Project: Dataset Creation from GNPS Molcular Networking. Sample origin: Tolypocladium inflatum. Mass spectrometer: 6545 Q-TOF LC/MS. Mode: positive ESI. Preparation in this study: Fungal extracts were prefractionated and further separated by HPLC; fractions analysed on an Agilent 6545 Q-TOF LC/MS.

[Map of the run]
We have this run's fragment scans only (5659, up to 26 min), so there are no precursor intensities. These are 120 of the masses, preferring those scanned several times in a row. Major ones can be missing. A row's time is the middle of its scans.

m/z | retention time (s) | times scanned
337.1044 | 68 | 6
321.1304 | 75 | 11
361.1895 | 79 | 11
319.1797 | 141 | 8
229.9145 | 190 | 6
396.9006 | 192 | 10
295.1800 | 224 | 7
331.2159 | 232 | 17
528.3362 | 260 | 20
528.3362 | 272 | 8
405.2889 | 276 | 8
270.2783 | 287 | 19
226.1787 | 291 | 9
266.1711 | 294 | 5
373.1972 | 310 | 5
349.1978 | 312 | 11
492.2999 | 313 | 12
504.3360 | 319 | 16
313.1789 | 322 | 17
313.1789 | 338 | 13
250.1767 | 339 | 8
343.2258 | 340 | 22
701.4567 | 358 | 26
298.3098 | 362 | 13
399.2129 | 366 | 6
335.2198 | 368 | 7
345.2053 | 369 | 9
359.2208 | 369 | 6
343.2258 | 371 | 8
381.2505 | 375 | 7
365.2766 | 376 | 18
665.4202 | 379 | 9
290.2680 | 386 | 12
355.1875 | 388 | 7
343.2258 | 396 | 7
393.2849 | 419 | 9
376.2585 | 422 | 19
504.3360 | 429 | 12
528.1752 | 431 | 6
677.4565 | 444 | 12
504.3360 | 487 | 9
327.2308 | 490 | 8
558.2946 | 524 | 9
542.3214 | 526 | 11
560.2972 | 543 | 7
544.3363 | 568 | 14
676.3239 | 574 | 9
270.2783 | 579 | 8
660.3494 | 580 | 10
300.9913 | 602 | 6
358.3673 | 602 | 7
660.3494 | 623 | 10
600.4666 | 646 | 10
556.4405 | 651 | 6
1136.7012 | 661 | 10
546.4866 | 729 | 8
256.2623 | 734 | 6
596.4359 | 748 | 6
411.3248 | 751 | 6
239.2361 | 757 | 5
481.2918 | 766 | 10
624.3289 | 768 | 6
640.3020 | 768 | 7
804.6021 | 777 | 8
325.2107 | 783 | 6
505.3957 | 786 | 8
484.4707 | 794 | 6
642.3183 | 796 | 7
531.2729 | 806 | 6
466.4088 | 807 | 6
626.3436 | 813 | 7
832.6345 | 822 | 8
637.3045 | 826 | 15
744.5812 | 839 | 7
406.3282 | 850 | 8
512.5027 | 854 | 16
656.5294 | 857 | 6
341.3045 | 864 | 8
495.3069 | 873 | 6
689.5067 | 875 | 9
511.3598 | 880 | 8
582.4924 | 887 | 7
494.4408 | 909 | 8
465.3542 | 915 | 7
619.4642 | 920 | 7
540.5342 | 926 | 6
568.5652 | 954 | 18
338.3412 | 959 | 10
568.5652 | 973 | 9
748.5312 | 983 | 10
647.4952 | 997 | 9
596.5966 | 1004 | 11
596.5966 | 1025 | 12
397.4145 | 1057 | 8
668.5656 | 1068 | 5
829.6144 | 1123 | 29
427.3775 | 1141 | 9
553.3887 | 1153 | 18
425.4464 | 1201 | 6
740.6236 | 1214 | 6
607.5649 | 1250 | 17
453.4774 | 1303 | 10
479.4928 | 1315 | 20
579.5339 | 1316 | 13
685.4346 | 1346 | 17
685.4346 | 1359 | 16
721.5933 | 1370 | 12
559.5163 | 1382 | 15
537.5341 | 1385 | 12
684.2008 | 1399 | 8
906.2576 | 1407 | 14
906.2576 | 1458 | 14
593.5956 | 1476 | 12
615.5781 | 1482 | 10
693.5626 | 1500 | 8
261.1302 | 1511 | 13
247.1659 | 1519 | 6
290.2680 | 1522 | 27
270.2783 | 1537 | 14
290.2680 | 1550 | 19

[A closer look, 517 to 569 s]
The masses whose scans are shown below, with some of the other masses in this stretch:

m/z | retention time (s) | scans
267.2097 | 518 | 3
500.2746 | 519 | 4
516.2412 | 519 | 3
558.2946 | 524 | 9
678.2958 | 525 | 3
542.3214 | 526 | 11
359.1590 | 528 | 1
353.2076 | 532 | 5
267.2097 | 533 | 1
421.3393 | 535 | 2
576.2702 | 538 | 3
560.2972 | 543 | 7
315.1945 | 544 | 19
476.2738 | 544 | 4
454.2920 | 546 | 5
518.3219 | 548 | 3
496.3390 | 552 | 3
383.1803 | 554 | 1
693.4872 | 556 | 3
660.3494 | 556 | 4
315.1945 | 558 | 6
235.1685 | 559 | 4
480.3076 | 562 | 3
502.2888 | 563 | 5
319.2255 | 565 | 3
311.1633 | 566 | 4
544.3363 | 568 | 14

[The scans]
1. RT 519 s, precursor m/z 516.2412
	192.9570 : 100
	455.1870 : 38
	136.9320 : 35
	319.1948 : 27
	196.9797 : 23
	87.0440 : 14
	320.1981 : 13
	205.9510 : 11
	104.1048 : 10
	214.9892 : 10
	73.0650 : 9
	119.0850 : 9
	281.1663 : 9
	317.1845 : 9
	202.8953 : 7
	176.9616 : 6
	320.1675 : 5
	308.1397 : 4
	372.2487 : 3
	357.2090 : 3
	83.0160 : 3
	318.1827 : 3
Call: Small ions: 87.0440 C4H7O2+, 73.0650 C4H9O+. No confident formula. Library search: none.

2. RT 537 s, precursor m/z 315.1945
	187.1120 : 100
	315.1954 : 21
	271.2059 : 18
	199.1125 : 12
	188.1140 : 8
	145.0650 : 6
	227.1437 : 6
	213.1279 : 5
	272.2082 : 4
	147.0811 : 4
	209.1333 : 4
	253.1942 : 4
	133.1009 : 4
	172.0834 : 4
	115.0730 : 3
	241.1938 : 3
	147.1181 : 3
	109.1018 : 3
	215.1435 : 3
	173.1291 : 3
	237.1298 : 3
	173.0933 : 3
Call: [M+H]+ of C20H26O3. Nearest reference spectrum 1,4a-dimethyl-9-oxo-7-propan-2-yl-3,4,10,10a-tetrahydro-2H-phenanthrene-1-carboxylic acid, CC(C)c1ccc2c(c1)C(=O)CC1C(C)(C(=O)O)CCCC21C; the fit is partial, so an isomer is as likely. Compound class: Lipids and lipid-like molecules > Prenol lipids.
Annotated peaks:
- 145.0650 C10H9O+
- 147.0811 C10H11O+
- 187.1120 C13H15O+
- 199.1125 C14H15O+
- 209.1333 C16H17+
- 213.1279 C15H17O+
- 215.1435 C15H19O+
- 227.1437 C16H19O+ (loss of C4H8O2)
- 271.2059 C19H27O+ (loss of CO2)
- 315.1954 precursor

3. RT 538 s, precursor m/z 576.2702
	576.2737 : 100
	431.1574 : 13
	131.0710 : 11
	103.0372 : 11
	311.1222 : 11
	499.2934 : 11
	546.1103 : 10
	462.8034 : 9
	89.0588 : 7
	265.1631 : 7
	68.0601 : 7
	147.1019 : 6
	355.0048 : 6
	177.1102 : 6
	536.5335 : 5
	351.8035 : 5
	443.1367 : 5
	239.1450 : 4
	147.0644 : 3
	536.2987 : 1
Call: Small ions: 147.1019 C7H15O3+, 131.0710 C6H11O3+. No confident formula. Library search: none.

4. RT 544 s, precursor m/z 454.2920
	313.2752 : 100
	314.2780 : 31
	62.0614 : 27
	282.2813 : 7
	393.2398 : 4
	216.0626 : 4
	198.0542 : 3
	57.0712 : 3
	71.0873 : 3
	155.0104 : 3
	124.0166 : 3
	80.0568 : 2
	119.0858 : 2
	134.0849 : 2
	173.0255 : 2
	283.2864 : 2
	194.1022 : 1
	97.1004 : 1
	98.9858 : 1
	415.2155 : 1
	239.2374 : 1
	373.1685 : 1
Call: LPE 16:0, C21H44NO7P, [M+H]+; lysophosphatidylethanolamine by its class-specific fragments. The spectrum gives chain length, not branching or attachment site.
Annotated peaks:
- 313.2752 C19H37O3+
- 393.2398 C19H38O6P+ (loss of C2H7NO)

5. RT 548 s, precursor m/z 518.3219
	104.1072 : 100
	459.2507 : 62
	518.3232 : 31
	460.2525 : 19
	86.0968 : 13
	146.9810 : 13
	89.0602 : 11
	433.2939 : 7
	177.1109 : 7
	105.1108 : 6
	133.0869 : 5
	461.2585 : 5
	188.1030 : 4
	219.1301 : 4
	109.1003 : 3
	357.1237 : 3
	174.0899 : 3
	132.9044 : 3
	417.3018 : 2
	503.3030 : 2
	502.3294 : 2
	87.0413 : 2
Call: Level 3: C24H50NO7P | [M+Na]+ | LPC 16:0 or isomer. Class: lysophosphatidylcholine.
Annotated peaks:
- 86.0968 C5H12N+
- 104.1072 C5H14NO+
- 146.9810 C2H5NaO4P+
- 459.2507 C21H41NaO7P+ (loss of C3H9N)
- 518.3232 precursor

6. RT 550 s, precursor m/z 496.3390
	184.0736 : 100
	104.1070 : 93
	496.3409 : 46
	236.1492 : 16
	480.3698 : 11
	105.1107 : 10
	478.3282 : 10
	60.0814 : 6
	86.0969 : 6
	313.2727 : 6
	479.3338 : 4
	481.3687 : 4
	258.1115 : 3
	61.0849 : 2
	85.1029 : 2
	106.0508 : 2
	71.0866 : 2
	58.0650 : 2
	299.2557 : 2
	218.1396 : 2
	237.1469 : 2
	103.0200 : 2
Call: Comes out with scan 5, and together they fit one molecule, C24H50NO7P, as [M+Na]+ there and [M+H]+ here. Lipid: LPC 16:0 (C24H50NO7P, [M+H]+).
Annotated peaks:
- 60.0814 C3H10N+
- 86.0969 C5H12N+
- 104.1070 C5H14NO+
- 184.0736 C5H15NO4P+
- 478.3282 C24H49NO6P+ (loss of H2O)
- 496.3409 precursor

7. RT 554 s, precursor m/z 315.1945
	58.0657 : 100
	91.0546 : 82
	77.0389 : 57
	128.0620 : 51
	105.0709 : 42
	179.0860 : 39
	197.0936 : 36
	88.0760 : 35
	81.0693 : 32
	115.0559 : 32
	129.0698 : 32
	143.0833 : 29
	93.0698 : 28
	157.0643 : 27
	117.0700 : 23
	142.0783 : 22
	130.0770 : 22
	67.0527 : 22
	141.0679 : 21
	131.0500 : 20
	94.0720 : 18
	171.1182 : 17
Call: The ion is C20H27O3+.
Annotated peaks:
- 77.0389 C6H5+
- 81.0693 C6H9+
- 91.0546 C7H7+
- 93.0698 C7H9+
- 105.0709 C8H9+
- 117.0700 C9H9+
- 128.0620 C10H8+•
- 129.0698 C10H9+
- 130.0770 C10H10+•
- 131.0500 C9H7O+
- 142.0783 C11H10+•
- 157.0643 C11H9O+

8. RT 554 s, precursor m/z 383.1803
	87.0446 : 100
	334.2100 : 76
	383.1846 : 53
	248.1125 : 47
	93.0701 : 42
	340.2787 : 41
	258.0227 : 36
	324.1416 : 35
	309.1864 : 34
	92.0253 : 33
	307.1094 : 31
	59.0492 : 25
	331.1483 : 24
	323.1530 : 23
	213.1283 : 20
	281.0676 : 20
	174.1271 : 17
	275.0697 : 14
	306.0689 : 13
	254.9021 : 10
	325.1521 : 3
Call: Small ions: 93.0701 C7H9+, 87.0446 C4H7O2+, 59.0492 C3H7O+. No confident formula. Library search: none.

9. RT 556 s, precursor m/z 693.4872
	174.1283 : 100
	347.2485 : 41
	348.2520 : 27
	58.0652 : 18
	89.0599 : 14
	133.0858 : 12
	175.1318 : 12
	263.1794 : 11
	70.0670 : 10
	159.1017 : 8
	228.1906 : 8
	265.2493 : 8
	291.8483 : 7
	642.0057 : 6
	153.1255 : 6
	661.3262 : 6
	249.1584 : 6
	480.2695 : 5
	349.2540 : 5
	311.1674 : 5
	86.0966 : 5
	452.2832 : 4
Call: Small ions: 174.1283 C12H16N+, 159.1017 C8H15O3+, 89.0599 C4H9O2+, 58.0652 C3H8N+. No confident formula. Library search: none.

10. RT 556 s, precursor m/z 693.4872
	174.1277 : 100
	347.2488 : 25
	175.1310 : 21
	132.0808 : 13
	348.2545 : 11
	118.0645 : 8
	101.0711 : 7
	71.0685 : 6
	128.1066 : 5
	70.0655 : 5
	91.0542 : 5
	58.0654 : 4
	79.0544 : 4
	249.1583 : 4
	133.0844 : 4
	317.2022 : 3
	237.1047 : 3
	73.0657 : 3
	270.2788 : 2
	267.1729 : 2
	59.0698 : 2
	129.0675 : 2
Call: Small ions: 174.1277 C12H16N+, 132.0808 C9H10N+, 101.0711 C4H9N2O+, 91.0542 C7H7+, 70.0655 C4H8N+. No confident formula. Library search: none.

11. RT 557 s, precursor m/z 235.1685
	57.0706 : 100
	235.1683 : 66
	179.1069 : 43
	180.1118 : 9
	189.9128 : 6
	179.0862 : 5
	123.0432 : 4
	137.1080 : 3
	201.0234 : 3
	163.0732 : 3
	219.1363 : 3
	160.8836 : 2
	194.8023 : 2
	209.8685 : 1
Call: [M+H]+ of C15H22O2, probably 3,5-Ditert-butyl-4-hydroxybenzaldehyde, CC(C)(C)c1cc(C=O)cc(C(C)(C)C)c1O. This scan alone may not settle the call.
Annotated peaks:
- 57.0706 C4H9+ (*C(C)(C)C)
- 179.1069 C11H15O2+ (*c1cc(C=O)cc(C(C)(C)C)c1O)
- 235.1683 precursor
Chance of each structure for C15H22O2 [M+H]+:
- 3,5-Ditert-butyl-4-hydroxybenzaldehyde, CC(C)(C)c1cc(C=O)cc(C(C)(C)C)c1O (0.82)
- 3,5-Di-tert-butylsalicylaldehyde, CC(C)(C)c1cc(C=O)c(O)c(C(C)(C)C)c1 (0.06)
- other (0.12)

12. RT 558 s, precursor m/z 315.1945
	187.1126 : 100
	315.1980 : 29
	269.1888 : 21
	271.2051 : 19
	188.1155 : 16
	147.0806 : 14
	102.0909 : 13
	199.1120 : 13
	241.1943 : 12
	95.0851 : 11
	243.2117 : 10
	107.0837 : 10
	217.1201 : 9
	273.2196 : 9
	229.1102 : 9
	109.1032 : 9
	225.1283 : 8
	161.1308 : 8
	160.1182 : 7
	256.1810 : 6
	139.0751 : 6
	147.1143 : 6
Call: [M+H]+ of C20H26O3; probably CC(C)c1ccc2c(c1)C(=O)CC1C(C)(C(=O)O)CCCC21C or a near isomer. Likely class: Prenol lipids.
Annotated peaks:
- 95.0851 C7H11+
- 139.0751 C8H11O2+
- 147.0806 C10H11O+
- 187.1126 C13H15O+
- 199.1120 C14H15O+
- 225.1283 C16H17O+ (loss of C4H10O2)
- 243.2117 C18H27+ (loss of C2O3)
- 271.2051 C19H27O+ (loss of CO2)
- 315.1980 precursor
Chance of each structure for C20H26O3 [M+H]+:
- CC(C)c1ccc2c(c1)C(=O)CC1C(C)(C(=O)O)CCCC21C (0.43)
- other (0.57)

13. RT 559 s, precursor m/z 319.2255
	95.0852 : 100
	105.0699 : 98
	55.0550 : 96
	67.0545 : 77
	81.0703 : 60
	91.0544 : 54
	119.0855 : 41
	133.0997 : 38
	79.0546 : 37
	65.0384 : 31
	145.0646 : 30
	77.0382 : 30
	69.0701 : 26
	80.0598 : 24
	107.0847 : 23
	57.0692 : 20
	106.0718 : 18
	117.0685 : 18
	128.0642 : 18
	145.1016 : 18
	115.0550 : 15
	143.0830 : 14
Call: C20H31O3+; most likely C20H30O3 as [M+H]+. No structure assigned.
Annotated peaks:
- 55.0550 C4H7+
- 57.0692 C4H9+
- 65.0384 C5H5+
- 67.0545 C5H7+
- 69.0701 C5H9+
- 77.0382 C6H5+
- 79.0546 C6H7+
- 81.0703 C6H9+
- 91.0544 C7H7+
- 95.0852 C7H11+
- 105.0699 C8H9+
- 115.0550 C9H7+
- 119.0855 C9H11+
- 145.0646 C10H9O+
- 145.1016 C11H13+

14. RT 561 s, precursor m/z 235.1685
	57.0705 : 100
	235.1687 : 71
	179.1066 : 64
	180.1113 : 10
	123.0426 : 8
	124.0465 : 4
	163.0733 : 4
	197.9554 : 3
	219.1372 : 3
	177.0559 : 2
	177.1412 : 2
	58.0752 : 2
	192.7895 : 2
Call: [M+H]+ of C15H22O2, probably 3,5-Ditert-butyl-4-hydroxybenzaldehyde, CC(C)(C)c1cc(C=O)cc(C(C)(C)C)c1O.
Annotated peaks:
- 57.0705 C4H9+ (*C(C)(C)C)
- 179.1066 C11H15O2+ (*c1cc(C=O)cc(C(C)(C)C)c1O)
- 235.1687 precursor
Chance of each structure for C15H22O2 [M+H]+:
- 3,5-Ditert-butyl-4-hydroxybenzaldehyde, CC(C)(C)c1cc(C=O)cc(C(C)(C)C)c1O (0.87)
- 3,5-Di-tert-butylsalicylaldehyde, CC(C)(C)c1cc(C=O)c(O)c(C(C)(C)C)c1 (0.06)
- other (0.07)

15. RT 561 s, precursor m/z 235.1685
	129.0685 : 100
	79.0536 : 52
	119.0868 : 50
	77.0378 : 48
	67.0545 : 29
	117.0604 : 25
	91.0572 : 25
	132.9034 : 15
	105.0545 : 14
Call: Best ion formula, uncertain: C15H23O2+.

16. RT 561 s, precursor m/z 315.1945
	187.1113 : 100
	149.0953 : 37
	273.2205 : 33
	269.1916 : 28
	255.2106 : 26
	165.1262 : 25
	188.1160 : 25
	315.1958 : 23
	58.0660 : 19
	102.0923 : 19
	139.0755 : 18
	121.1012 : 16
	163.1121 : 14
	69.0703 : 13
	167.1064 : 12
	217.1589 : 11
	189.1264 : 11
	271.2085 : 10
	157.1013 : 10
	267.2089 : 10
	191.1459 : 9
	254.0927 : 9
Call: C20H27O3+; most likely C20H26O3 as [M+H]+. No structure assigned.
Annotated peaks:
- 69.0703 C5H9+
- 121.1012 C9H13+
- 139.0755 C8H11O2+
- 149.0953 C10H13O+
- 157.1013 C12H13+
- 163.1121 C11H15O+
- 167.1064 C10H15O2+
- 187.1113 C13H15O+
- 217.1589 C15H21O+ (loss of C5H6O2)
- 315.1958 precursor
Chance of each structure for C20H26O3 [M+H]+:
- CC(C)c1ccc2c(c1)C(=O)CC1C(C)(C(=O)O)CCCC21C (0.31)
- CC(C)c1ccc2c(c1)C(=O)CC1C(C)(OC=O)CCCC21C (0.09)
- other (0.60)

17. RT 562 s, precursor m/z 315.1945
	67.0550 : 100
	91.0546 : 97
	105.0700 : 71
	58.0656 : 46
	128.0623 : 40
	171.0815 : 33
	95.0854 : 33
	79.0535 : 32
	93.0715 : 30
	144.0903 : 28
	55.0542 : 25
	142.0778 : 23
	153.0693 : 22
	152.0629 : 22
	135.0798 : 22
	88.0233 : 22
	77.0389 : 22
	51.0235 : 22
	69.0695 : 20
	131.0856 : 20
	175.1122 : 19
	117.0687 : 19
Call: Small ions: 131.0856 C10H11+, 105.0700 C8H9+, 95.0854 C7H11+, 91.0546 C7H7+, 77.0389 C6H5+, 69.0695 C5H9+, 67.0550 C5H7+, 58.0656 C3H8N+, 55.0542 C4H7+, 51.0235 C4H3+. Possible markers: 91.0546 (benzyl or tropylium). No confident formula. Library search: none.

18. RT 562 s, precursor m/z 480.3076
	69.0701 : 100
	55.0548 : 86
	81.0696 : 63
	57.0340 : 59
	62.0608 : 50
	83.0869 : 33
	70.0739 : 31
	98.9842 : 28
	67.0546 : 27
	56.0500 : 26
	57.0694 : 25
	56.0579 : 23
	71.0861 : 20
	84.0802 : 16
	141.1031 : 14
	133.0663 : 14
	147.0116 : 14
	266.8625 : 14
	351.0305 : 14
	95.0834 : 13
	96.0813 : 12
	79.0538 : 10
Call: Likely the lipid LPE 18:1 (C23H46NO7P, [M+H]+).
Annotated peaks:
- 55.0548 C4H7+
- 56.0500 C3H6N+
- 57.0340 C3H5O+
- 57.0694 C4H9+
- 62.0608 C2H8NO+
- 67.0546 C5H7+
- 69.0701 C5H9+
- 71.0861 C5H11+
- 79.0538 C6H7+
- 81.0696 C6H9+
- 84.0802 C5H10N+
- 96.0813 C6H10N+
- 98.9842 H4O4P+

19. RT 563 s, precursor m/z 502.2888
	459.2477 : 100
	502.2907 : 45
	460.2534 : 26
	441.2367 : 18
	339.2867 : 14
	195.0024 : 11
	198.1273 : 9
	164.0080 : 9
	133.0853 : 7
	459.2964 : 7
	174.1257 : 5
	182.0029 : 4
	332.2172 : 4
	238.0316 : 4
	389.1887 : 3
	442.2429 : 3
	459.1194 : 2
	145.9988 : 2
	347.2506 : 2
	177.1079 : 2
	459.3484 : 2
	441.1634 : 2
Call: Elutes with scan 18, and together they fit one molecule, C23H46NO7P, as [M+H]+ there and [M+Na]+ here. So this ion is probably C23H46NNaO7P+.
Annotated peaks:
- 133.0853 C6H13O3+
- 164.0080 C2H8NNaO4P+
- 174.1257 C10H17NNa+
- 195.0024 C3H9NaO6P+
- 198.1273 C14H16N+
- 339.2867 C19H40NaO3+
- 441.2367 C21H39NaO6P+ (loss of C2H7NO)
- 459.2477 C21H41NaO7P+ (loss of C2H5N)
- 502.2907 precursor

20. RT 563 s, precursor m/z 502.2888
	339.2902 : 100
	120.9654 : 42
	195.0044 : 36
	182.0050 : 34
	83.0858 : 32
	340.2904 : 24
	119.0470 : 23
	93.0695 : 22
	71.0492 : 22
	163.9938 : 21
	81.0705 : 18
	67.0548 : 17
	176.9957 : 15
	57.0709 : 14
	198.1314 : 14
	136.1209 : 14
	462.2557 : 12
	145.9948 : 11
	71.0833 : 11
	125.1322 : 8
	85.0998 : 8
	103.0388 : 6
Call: Comes out with scan 18, and together they fit one molecule, C23H46NO7P, as [M+H]+ there and [M+Na]+ here. Likely the lipid LPE 18:1 (C23H46NO7P, [M+Na]+).
Annotated peaks:
- 57.0709 C4H9+
- 67.0548 C5H7+
- 71.0492 C4H7O+
- 81.0705 C6H9+
- 83.0858 C6H11+
- 93.0695 C7H9+
- 103.0388 C4H7O3+
- 119.0470 C6H8NaO+
- 125.1322 C9H17+
- 339.2902 C21H39O3+

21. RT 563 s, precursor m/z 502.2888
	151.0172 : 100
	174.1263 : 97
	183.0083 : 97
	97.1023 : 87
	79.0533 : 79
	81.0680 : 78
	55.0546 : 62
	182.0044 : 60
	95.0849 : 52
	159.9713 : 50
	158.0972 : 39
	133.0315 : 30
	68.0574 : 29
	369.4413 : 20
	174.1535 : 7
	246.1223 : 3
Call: Elutes with scan 18, and together they fit one molecule, C23H46NO7P, as [M+H]+ there and [M+Na]+ here. A weak lead: LPE 18:1, C23H46NO7P, [M+Na]+. This scan alone may not settle the call.
Annotated peaks:
- 55.0546 C4H7+
- 95.0849 C7H11+
- 97.1023 C7H13+
- 158.0972 C11H12N+
- 174.1263 C10H17NNa+

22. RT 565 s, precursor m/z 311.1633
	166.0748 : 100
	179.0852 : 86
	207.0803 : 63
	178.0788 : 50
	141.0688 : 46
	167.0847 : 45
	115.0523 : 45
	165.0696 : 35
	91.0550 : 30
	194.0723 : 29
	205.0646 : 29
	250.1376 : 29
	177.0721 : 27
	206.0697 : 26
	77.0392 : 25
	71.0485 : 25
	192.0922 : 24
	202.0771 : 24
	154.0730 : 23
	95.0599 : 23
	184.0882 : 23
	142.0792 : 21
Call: C20H23O3+; most likely C20H22O3 as [M+H]+. No structure assigned.

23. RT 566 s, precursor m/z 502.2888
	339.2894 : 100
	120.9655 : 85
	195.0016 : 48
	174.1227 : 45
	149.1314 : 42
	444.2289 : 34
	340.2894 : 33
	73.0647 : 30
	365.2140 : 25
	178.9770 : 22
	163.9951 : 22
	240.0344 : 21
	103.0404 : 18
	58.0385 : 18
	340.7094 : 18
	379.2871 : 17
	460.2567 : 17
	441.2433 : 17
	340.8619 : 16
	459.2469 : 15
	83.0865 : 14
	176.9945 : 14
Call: Appears at about the same time as scan 18, and together they fit one molecule, C23H46NO7P, as [M+H]+ there and [M+Na]+ here. Likely the lipid LPE 18:1 (C23H46NO7P, [M+Na]+).

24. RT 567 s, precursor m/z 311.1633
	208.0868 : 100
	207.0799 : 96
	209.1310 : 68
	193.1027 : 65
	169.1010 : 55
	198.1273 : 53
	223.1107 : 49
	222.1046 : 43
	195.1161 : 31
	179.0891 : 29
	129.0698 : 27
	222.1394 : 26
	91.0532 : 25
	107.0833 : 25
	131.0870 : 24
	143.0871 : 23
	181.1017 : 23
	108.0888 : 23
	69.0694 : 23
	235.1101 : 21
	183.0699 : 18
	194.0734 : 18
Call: C20H23O3+; most likely C20H22O3 as [M+H]+. No structure assigned.

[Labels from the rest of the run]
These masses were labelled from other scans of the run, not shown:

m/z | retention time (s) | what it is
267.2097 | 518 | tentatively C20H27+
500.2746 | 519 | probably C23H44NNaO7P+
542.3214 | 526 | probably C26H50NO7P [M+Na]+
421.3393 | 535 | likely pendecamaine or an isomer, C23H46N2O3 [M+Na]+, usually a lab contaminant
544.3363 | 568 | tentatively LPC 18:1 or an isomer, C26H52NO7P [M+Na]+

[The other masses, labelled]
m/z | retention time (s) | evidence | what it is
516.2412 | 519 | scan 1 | unknown
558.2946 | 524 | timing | probably [M+K]+ of the molecule that gives 542.3214 (C26H50NO7P)
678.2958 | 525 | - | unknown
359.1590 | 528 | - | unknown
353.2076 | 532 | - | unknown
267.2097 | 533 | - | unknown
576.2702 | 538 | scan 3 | unknown
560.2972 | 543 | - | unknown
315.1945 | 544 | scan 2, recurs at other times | tentatively 1,4a-dimethyl-9-oxo-7-propan-2-yl-3,4,10,10a-tetrahydro-2H-phenanthrene-1-carboxylic acid or an isomer, C20H26O3 [M+H]+ (perhaps background, or a peak's tail)
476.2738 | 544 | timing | probably [M+Na]+ of the molecule that gives 454.2920 (LPE 16:0)
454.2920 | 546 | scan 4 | LPE 16:0, C21H44NO7P [M+H]+
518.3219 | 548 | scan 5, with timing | probably [M+Na]+ of the molecule that gives 496.3390 (LPC 16:0)
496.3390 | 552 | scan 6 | LPC 16:0, C24H50NO7P [M+H]+
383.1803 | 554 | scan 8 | unknown
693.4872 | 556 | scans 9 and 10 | unknown
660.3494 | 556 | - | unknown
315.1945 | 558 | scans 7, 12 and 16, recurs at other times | likely CC(C)c1ccc2c(c1)C(=O)CC1C(C)(C(=O)O)CCCC21C or an isomer, C20H26O3 [M+H]+ (perhaps background, or a peak's tail)
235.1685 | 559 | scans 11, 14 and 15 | likely 3,5-Ditert-butyl-4-hydroxybenzaldehyde, C15H22O2 [M+H]+, usually a lab contaminant
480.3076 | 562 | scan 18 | likely LPE 18:1, C23H46NO7P [M+H]+
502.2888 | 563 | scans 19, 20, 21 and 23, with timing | probably [M+Na]+ of the molecule that gives 480.3076 (likely LPE 18:1)
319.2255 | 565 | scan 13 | probably C20H30O3 [M+H]+
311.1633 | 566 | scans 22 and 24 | probably C20H22O3 [M+H]+

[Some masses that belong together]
- At 526 s, 2 masses probably come from one molecule, C26H50NO7P: 542.3214 [M+Na]+ and 558.2946 [M+K]+.
- At 546 s, 2 masses probably come from one molecule, LPE 16:0 (C21H44NO7P): 454.2920 [M+H]+ and 476.2738 [M+Na]+.
- At 552 s, 2 masses probably come from one molecule, LPC 16:0 (C24H50NO7P): 496.3390 [M+H]+ and 518.3219 [M+Na]+.
- At 562 s, 2 masses probably come from one molecule, likely LPE 18:1 (C23H46NO7P): 480.3076 [M+H]+ and 502.2888 [M+Na]+.